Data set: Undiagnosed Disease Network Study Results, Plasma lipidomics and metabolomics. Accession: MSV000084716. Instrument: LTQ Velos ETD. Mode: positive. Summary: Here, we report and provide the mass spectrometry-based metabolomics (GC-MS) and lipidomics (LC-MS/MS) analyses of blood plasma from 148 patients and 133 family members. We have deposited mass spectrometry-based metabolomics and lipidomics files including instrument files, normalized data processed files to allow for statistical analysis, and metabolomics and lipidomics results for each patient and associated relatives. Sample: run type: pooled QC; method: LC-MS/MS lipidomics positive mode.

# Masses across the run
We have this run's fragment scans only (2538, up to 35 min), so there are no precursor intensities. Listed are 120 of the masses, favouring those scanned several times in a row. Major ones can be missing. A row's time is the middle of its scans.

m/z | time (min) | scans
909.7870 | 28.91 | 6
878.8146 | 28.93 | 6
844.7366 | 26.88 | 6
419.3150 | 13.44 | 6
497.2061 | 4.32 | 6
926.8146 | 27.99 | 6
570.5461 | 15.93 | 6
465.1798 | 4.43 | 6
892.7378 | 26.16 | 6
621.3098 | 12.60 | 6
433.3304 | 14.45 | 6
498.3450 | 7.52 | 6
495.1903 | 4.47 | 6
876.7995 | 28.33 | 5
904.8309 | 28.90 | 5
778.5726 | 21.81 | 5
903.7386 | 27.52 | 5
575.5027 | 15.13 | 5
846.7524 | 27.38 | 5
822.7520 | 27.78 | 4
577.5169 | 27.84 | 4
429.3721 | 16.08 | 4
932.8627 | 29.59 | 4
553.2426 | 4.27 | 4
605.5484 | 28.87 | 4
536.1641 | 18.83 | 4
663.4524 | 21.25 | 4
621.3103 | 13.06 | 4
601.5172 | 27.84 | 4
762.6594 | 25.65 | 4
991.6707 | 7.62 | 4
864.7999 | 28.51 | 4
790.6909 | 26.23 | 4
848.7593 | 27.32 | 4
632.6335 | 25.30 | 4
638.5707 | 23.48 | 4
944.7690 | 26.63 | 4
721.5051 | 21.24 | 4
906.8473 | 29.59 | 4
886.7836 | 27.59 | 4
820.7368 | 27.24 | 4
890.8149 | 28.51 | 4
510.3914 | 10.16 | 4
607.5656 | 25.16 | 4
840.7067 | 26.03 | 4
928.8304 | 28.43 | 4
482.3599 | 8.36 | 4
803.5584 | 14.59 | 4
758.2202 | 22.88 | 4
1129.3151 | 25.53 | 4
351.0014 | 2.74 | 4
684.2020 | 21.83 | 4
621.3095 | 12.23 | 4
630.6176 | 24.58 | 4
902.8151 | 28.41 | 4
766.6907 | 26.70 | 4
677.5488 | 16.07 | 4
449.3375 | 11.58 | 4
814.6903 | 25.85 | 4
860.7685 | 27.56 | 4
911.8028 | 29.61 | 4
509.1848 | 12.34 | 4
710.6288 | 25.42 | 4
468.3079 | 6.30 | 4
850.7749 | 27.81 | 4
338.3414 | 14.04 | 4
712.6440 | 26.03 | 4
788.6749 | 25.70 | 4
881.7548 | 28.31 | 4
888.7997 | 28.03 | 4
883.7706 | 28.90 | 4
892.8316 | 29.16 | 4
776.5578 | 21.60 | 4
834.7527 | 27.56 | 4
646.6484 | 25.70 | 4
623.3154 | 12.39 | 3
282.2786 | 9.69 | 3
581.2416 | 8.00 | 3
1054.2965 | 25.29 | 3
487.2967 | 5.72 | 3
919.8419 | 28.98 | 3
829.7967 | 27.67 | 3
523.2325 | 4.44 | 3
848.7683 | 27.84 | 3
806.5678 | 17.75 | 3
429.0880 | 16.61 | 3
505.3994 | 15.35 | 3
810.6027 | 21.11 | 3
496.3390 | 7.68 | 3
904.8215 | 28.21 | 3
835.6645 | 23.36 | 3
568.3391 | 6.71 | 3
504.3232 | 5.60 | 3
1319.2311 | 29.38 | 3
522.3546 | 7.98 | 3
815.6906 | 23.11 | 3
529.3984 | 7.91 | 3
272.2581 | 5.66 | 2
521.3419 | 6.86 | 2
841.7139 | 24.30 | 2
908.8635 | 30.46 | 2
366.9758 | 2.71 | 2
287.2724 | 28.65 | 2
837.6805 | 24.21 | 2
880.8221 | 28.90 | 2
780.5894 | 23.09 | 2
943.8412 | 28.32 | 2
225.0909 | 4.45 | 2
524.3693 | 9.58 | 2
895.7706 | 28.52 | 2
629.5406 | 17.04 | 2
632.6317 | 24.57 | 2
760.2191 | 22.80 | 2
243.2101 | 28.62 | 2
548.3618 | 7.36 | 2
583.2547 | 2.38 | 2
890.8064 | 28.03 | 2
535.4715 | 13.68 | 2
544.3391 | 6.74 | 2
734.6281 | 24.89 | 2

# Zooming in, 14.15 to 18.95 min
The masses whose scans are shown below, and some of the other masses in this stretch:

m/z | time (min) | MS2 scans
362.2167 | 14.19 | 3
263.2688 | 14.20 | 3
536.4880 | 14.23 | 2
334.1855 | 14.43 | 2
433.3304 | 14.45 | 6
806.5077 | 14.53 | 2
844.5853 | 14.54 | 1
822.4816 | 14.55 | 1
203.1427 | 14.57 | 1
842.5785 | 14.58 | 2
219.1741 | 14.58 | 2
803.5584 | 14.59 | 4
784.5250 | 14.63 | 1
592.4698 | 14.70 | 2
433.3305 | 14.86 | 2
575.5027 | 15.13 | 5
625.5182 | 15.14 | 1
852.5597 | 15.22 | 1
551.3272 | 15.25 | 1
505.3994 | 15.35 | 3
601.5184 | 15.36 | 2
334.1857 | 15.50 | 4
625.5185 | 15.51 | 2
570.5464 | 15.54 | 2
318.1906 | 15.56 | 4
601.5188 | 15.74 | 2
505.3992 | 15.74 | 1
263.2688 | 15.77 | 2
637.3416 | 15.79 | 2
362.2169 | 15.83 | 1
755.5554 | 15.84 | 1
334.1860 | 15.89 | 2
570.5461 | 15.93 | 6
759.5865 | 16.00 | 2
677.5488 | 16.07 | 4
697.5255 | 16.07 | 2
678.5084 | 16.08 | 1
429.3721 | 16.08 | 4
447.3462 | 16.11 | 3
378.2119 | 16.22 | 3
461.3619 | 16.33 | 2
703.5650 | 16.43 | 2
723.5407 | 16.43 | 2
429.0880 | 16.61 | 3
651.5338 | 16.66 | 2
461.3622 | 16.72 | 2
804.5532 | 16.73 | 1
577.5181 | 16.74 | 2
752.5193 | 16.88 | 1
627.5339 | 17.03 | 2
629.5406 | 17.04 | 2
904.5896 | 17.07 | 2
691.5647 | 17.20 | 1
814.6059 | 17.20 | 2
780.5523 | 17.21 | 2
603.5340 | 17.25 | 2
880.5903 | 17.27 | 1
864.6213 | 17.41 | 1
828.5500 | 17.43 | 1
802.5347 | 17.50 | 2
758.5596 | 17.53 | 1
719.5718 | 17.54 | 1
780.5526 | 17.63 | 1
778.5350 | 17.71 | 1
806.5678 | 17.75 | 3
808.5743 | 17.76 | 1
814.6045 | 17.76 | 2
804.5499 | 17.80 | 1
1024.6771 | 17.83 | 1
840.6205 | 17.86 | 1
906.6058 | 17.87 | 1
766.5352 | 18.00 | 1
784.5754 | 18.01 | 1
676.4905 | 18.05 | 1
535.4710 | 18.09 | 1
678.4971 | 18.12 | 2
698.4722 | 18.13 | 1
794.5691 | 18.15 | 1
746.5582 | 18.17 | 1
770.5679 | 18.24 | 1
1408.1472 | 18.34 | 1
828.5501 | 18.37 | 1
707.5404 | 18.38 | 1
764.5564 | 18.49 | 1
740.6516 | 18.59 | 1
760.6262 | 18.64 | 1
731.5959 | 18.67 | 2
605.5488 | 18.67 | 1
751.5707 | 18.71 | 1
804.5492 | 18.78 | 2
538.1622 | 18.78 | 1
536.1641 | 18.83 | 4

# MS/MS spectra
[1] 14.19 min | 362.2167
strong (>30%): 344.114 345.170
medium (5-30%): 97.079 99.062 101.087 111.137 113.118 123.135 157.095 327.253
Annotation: Composition C17H32NO7+; not identified further. This scan alone may not settle the call.

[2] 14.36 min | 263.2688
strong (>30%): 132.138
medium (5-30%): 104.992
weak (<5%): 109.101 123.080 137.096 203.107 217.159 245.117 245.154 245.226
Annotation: Best ion formula, uncertain: C14H35N2O2+.
Peaks:
- m/z 132.138 C7H18NO+

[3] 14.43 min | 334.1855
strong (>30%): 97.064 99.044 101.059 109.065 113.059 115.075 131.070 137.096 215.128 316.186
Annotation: Best ion formula, uncertain: C15H28NO7+. The call may need more than this one scan.
Peaks:
- m/z 97.064 C6H9O+
- m/z 99.044 C5H7O2+
- m/z 101.059 C5H9O2+
- m/z 109.065 C7H9O+
- m/z 113.059 C6H9O2+
- m/z 115.075 C6H11O2+
- m/z 131.070 C6H11O3+
- m/z 137.096 C9H13O+
- m/z 215.128 C11H19O4+

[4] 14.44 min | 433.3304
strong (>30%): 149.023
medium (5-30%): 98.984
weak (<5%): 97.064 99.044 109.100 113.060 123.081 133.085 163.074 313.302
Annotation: Best ion formula, uncertain: C27H45O4+.
Peaks:
- m/z 123.081 C8H11O+
- m/z 149.023 C8H5O3+

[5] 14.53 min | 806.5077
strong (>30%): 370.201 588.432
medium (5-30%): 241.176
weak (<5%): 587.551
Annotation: Likely formula C48H69N3O6 ([M+Na]+, ion C48H69N3NaO6+). Class: Benzene and substituted derivatives. This scan alone may not settle the call.
Peaks:
- m/z 241.176 C12H26NaO3+
- m/z 370.201 C22H28NO4+
- m/z 588.432 C41H54N3+

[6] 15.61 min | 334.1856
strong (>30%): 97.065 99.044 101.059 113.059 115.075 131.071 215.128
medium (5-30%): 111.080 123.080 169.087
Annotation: Best ion formula, uncertain: C15H28NO7+. The call may need more than this one scan.
Peaks:
- m/z 97.065 C6H9O+
- m/z 99.044 C5H7O2+
- m/z 101.059 C5H9O2+
- m/z 111.080 C7H11O+
- m/z 113.059 C6H9O2+
- m/z 115.075 C6H11O2+
- m/z 123.080 C8H11O+
- m/z 131.071 C6H11O3+
- m/z 215.128 C11H19O4+

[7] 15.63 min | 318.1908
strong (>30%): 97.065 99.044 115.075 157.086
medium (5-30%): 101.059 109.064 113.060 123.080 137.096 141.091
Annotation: Likely formula C15H24O6 ([M+NH4]+, ion C15H28NO6+).
Candidates for C15H24O6 [M+NH4]+, with the chance of each:
- CC=COC1C(C2COC(C)(C)O2)OC2OC(C)(C)OC21, p=0.11
- none of these, p=0.89
Peaks:
- m/z 97.065 C6H9O+
- m/z 99.044 C5H7O2+
- m/z 101.059 C5H9O2+
- m/z 109.064 C7H9O+
- m/z 113.060 C6H9O2+
- m/z 115.075 C6H11O2+
- m/z 123.080 C8H11O+
- m/z 137.096 C9H13O+
- m/z 141.091 C8H13O2+
- m/z 157.086 C8H13O3+

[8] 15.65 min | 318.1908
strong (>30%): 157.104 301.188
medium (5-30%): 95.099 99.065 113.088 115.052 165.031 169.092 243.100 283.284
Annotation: Composition C15H28NO6+; not identified further. This scan alone may not settle the call.

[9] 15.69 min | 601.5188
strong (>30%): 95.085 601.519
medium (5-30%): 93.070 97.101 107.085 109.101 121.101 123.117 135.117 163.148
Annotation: Likely formula C39H70O5 ([M+H-H2O]+, ion C39H69O4+).
Peaks:
- m/z 93.070 C7H9+
- m/z 95.085 C7H11+
- m/z 97.101 C7H13+
- m/z 107.085 C8H11+
- m/z 109.101 C8H13+
- m/z 121.101 C9H13+
- m/z 123.117 C9H15+
- m/z 135.117 C10H15+
- m/z 163.148 C12H19+
- m/z 601.519 C39H69O4+ (precursor)

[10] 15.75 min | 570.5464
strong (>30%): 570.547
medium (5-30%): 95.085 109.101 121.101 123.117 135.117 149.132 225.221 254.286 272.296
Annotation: Small ions: 149.132 C11H17+, 135.117 C10H15+, 123.117 C9H15+, 121.101 C9H13+, 109.101 C8H13+, 95.085 C7H11+.

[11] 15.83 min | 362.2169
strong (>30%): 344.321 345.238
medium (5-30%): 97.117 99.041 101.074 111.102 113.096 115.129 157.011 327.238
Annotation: Composition C17H32NO7+; not identified further. This scan alone may not settle the call.

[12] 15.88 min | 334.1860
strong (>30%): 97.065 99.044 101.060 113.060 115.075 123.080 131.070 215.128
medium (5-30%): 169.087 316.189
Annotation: Best ion formula, uncertain: C15H28NO7+. The call may need more than this one scan.
Peaks:
- m/z 97.065 C6H9O+
- m/z 99.044 C5H7O2+
- m/z 101.060 C5H9O2+
- m/z 113.060 C6H9O2+
- m/z 115.075 C6H11O2+
- m/z 123.080 C8H11O+
- m/z 131.070 C6H11O3+
- m/z 169.087 C9H13O3+
- m/z 215.128 C11H19O4+

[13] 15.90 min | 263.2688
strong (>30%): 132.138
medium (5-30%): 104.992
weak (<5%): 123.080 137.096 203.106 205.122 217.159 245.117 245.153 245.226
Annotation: Best ion formula, uncertain: C14H35N2O2+.
Peaks:
- m/z 132.138 C7H18NO+

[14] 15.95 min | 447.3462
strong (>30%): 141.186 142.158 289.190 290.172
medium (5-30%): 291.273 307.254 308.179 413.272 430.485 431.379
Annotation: Best ion formula, uncertain: C28H47O4+. This scan alone may not settle the call. Much of the strong signal is not assigned to this ion.

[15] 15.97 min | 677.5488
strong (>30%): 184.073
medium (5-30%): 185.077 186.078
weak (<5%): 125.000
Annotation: Best ion formula, uncertain: C37H76N2O6P+. What was isolated is the M+2 isotope of that ion.

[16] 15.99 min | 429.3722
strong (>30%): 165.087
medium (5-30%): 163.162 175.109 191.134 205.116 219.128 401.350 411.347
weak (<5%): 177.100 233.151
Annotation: Composition C29H49O2+; not identified further. This scan alone may not settle the call. Much of the strong signal is not assigned to this ion.

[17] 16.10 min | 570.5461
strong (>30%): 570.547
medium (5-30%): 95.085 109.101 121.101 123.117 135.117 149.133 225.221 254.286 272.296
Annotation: Small ions: 149.133 C11H17+, 135.117 C10H15+, 123.117 C9H15+, 121.101 C9H13+, 109.101 C8H13+, 95.085 C7H11+.

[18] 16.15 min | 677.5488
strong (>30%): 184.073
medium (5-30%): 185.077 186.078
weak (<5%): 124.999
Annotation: Best ion formula, uncertain: C37H76N2O6P+. What was isolated is the M+2 isotope of that ion.

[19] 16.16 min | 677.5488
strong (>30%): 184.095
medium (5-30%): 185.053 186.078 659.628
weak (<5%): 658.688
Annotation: Best ion formula, uncertain: C37H76N2O6P+. What was isolated is the M+2 isotope of that ion.

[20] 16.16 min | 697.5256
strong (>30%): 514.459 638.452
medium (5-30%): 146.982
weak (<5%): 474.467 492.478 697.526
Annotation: Lipid SM 32:1;O2 (C37H75N2O6P, [M+Na]+); chains and positions are not fixed.
Peaks:
- m/z 146.982 C2H5NaO4P+
- m/z 514.459 C32H61NNaO2+
- m/z 638.452 C34H66NNaO6P+ loss of C3H9N
- m/z 697.526 C37H75N2NaO6P+ (precursor)

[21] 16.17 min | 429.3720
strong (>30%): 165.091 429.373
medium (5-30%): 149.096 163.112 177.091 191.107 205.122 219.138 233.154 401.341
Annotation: Composition C29H49O2+; not identified further. Class: Prenol lipids.
Peaks:
- m/z 149.096 C10H13O+
- m/z 163.112 C11H15O+
- m/z 165.091 C10H13O2+
- m/z 177.091 C11H13O2+
- m/z 191.107 C12H15O2+
- m/z 205.122 C13H17O2+
- m/z 219.138 C14H19O2+
- m/z 233.154 C15H21O2+
- m/z 401.341 C27H45O2+ loss of C2H4
- m/z 429.373 C29H49O2+ (precursor)

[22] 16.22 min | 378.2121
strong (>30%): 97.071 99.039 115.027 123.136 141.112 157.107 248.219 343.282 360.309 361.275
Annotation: Best ion formula, uncertain: C17H32NO8+. This scan alone may not settle the call. Much of the strong signal is not assigned to this ion.

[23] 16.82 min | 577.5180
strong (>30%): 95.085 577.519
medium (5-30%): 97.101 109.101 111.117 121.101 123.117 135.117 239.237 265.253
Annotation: Composition C37H69O4+; not identified further. Class: Glycerolipids.
Peaks:
- m/z 95.085 C7H11+
- m/z 97.101 C7H13+
- m/z 109.101 C8H13+
- m/z 111.117 C8H15+
- m/z 121.101 C9H13+
- m/z 123.117 C9H15+
- m/z 135.117 C10H15+
- m/z 239.237 C16H31O+
- m/z 265.253 C18H33O+
- m/z 577.519 C37H69O4+ (precursor)

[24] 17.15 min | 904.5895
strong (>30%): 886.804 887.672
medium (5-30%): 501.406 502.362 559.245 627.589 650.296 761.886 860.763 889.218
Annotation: Best ion formula, uncertain: C47H87NO13P+. Much of the strong signal is not assigned to this ion.

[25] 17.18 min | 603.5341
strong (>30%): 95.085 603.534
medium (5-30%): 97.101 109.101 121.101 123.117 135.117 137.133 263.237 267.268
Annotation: Likely formula C39H72O5 ([M+H-H2O]+, ion C39H71O4+). Class: Glycerolipids.
Peaks:
- m/z 95.085 C7H11+
- m/z 97.101 C7H13+
- m/z 109.101 C8H13+
- m/z 121.101 C9H13+
- m/z 123.117 C9H15+
- m/z 135.117 C10H15+
- m/z 137.133 C10H17+
- m/z 263.237 C18H31O+
- m/z 267.268 C18H35O+
- m/z 603.534 C39H71O4+ (precursor)

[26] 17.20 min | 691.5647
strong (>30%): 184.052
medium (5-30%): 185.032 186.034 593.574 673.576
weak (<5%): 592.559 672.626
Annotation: Reads as inorganic or metal-containing ion. This scan alone may not settle the call.

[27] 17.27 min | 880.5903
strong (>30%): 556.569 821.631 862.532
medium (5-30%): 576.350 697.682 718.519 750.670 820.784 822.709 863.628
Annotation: A weak lead: PI 36:2, C45H83O13P, [M+NH4]+.

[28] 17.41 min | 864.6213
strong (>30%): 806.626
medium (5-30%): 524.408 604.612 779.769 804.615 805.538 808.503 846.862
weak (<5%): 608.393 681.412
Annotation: Best ion formula, uncertain: C46H90NO11S+.

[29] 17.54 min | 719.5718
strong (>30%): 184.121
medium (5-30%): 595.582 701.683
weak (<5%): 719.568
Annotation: A weak lead: SM 34:1;O3, C39H79N2O7P, [M+H]+. This scan alone may not settle the call.

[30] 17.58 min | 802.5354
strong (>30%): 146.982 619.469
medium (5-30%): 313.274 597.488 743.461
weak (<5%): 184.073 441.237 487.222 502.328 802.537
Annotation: Likely formula C44H78NO8P ([M+Na]+, ion C44H78NNaO8P+). Class: Glycerophospholipids.
Peaks:
- m/z 146.982 C2H5NaO4P+
- m/z 313.274 C19H37O3+
- m/z 487.222 C25H37NaO6P+
- m/z 743.461 C41H69NaO8P+ loss of C3H9N
- m/z 802.537 C44H78NNaO8P+ (precursor)

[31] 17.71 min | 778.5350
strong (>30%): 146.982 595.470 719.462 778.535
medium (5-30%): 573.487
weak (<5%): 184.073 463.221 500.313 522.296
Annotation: Best ion formula, uncertain: C42H78NNaO8P+. Class: Glycerophospholipids.
Peaks:
- m/z 146.982 C2H5NaO4P+
- m/z 719.462 C39H69NaO8P+ loss of C3H9N
- m/z 778.535 C42H78NNaO8P+ (precursor)

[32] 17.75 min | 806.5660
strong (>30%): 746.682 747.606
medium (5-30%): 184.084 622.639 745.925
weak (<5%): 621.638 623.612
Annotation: Best ion formula, uncertain: C46H81NO8P+. This scan alone may not settle the call. Much of the strong signal is not assigned to this ion.

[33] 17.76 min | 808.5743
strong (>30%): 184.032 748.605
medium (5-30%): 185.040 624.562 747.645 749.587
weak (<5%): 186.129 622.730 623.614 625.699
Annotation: Best ion formula, uncertain: C46H81NO8P+. What was isolated is the M+2 isotope of that ion.

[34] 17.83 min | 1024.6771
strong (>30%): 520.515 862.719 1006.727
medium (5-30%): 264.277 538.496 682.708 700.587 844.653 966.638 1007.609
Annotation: Best ion formula, uncertain: C52H98NO18+. Much of the strong signal is not assigned to this ion.

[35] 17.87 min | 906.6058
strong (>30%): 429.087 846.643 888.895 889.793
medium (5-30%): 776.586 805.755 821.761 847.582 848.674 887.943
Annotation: Best ion formula, uncertain: C47H89NO13P+. This ion alone may not settle the call. Much of the strong signal is not assigned to this ion.

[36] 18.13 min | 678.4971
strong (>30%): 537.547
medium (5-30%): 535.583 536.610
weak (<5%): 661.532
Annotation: Probably PE 31:1, C36H70NO8P, as [M+H]+. What was isolated is the M+2 isotope of that ion.

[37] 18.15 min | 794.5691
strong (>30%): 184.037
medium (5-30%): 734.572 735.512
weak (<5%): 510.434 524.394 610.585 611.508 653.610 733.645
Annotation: Likely formula C45H80NO8P ([M+H]+, ion C45H81NO8P+). Class: Glycerophospholipids. This scan alone may not settle the call.
Peaks:
- m/z 184.037 C4H11NO5P+

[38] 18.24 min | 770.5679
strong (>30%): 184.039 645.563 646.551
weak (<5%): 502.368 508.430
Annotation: Likely formula C43H80NO8P ([M+H]+, ion C43H81NO8P+). Class: Glycerophospholipids.
Peaks:
- m/z 184.039 C11H6NO2+
- m/z 646.551 C37H77NO5P+

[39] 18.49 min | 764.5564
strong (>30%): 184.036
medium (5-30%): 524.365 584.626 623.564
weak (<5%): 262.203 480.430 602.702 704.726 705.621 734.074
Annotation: A weak lead: PC O-36:6, C44H78NO7P, [M+H]+.
Peaks:
- m/z 184.036 C4H11NO5P+
- m/z 623.564 C42H73NO2+•

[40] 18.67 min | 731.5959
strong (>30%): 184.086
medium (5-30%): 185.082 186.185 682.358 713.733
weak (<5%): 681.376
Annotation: A weak lead: SM 36:2;O2, C41H81N2O6P, [M+H]+. What was isolated is the M+2 isotope of that ion.

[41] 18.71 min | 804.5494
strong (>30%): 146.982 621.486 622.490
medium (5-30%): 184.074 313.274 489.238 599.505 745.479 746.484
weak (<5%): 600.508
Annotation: Likely formula C44H80NO8P ([M+Na]+, ion C44H80NNaO8P+). Class: Glycerophospholipids.
Peaks:
- m/z 146.982 C2H5NaO4P+
- m/z 313.274 C19H37O3+
- m/z 489.238 C25H39NaO6P+
- m/z 599.505 C39H67O4+
- m/z 745.479 C41H71NaO8P+ loss of C3H9N

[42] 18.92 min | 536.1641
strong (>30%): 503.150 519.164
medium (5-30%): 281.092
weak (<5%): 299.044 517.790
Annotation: Reads as siloxane background ion. This scan alone may not settle the call.

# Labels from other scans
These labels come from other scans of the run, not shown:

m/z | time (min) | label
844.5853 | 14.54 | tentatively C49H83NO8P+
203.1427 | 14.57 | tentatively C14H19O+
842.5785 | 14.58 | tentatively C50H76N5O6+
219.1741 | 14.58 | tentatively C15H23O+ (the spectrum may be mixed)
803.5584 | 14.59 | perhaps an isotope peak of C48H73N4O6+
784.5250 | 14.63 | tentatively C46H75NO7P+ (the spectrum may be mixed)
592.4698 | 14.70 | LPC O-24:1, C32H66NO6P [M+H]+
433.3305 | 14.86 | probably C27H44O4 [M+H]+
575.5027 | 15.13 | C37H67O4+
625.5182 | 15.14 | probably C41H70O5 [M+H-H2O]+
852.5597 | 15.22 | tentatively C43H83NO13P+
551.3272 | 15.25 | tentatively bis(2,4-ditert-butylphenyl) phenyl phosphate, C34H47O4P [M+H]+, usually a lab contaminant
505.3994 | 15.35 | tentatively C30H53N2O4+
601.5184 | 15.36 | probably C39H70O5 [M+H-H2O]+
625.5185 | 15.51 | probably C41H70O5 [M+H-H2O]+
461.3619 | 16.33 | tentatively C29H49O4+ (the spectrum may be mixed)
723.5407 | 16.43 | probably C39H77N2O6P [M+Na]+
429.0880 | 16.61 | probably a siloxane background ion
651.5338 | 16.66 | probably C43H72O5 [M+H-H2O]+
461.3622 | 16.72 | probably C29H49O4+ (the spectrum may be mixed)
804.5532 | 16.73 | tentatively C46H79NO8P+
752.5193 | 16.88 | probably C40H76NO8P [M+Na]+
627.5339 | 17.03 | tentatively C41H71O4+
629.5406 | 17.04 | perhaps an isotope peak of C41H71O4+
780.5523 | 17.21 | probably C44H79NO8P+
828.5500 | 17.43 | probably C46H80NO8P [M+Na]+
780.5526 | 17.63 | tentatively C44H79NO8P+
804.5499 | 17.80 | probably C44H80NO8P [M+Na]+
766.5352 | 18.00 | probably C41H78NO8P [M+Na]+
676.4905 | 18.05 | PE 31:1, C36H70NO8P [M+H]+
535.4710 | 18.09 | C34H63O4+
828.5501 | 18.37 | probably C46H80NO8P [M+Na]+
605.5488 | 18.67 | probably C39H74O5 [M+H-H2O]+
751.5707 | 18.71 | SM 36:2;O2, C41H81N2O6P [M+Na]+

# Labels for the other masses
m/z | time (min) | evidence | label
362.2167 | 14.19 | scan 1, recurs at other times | probably C17H32NO7+ (perhaps background, or a peak's tail)
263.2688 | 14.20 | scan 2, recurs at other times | tentatively C14H35N2O2+ (perhaps background, or a peak's tail)
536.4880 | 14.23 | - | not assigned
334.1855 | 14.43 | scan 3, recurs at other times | tentatively C15H28NO7+ (perhaps background, or a peak's tail)
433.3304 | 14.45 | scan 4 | tentatively C27H45O4+
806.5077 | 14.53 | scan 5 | probably C48H69N3O6 [M+Na]+
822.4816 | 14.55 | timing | probably [M+K]+ of the molecule that gives 806.5077 (C48H69N3O6)
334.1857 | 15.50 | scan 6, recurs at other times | tentatively C15H28NO7+ (perhaps background, or a peak's tail)
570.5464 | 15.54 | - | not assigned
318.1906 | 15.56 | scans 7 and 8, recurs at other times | probably C15H24O6 [M+NH4]+ (perhaps background, or a peak's tail)
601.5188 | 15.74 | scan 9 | probably C39H70O5 [M+H-H2O]+
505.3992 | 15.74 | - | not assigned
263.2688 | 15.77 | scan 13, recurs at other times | tentatively C14H35N2O2+ (perhaps background, or a peak's tail)
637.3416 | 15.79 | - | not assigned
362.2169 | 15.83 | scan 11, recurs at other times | probably C17H32NO7+ (perhaps background, or a peak's tail)
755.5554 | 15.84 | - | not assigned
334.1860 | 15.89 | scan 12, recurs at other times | tentatively C15H28NO7+ (perhaps background, or a peak's tail)
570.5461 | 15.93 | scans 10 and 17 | not assigned
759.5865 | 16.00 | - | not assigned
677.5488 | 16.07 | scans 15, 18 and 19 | perhaps an isotope peak of C37H76N2O6P+
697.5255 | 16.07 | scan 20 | SM 32:1;O2, C37H75N2O6P [M+Na]+
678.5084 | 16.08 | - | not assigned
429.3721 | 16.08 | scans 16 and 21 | probably C29H49O2+ (the spectrum may be mixed)
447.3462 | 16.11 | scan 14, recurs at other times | tentatively C28H47O4+ (the spectrum may be mixed) (perhaps background, or a peak's tail)
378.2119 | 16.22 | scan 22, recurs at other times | tentatively C17H32NO8+ (the spectrum may be mixed) (perhaps background, or a peak's tail)
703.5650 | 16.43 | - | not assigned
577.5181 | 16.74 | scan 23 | C37H69O4+
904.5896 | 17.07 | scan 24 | tentatively C47H87NO13P+ (the spectrum may be mixed)
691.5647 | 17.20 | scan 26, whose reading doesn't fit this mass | not assigned
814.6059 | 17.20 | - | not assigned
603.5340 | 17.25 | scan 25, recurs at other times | probably C39H72O5 [M+H-H2O]+ (perhaps background, or a peak's tail)
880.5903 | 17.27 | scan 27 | tentatively PI 36:2, C45H83O13P [M+NH4]+
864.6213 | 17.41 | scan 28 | tentatively C46H90NO11S+
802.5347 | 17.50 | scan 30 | probably C44H78NO8P [M+Na]+
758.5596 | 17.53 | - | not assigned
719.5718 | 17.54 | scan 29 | tentatively SM 34:1;O3, C39H79N2O7P [M+H]+
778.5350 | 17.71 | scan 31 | tentatively C42H78NNaO8P+
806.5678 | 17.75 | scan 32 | tentatively C46H81NO8P+ (the spectrum may be mixed)
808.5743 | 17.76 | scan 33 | perhaps an isotope peak of C46H81NO8P+
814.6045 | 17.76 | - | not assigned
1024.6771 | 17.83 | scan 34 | tentatively C52H98NO18+ (the spectrum may be mixed)
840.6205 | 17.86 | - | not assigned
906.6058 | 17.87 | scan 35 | tentatively C47H89NO13P+ (the spectrum may be mixed)
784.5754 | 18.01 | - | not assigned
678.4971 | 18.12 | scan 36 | perhaps an isotope peak of C36H71NO8P+
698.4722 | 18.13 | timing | probably [M+Na]+ of the molecule that gives 676.4905 (PE 31:1)
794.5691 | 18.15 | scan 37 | probably C45H80NO8P [M+H]+
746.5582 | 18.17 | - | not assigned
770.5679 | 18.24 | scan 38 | probably C43H80NO8P [M+H]+
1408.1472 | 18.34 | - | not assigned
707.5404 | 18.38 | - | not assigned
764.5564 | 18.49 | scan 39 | tentatively PC O-36:6, C44H78NO7P [M+H]+
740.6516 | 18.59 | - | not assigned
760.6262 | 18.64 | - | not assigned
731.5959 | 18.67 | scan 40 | perhaps an isotope peak of C41H82N2O6P+
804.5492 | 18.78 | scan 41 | probably C44H80NO8P [M+Na]+
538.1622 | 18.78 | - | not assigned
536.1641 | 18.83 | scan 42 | probably a siloxane background ion

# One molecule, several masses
- At 14.53 min, 2 masses probably come from one molecule, C48H69N3O6: 806.5077 [M+Na]+ and 822.4816 [M+K]+.
- At 18.05 min, 2 masses probably come from one molecule, PE 31:1 (C36H70NO8P): 676.4905 [M+H]+ and 698.4722 [M+Na]+.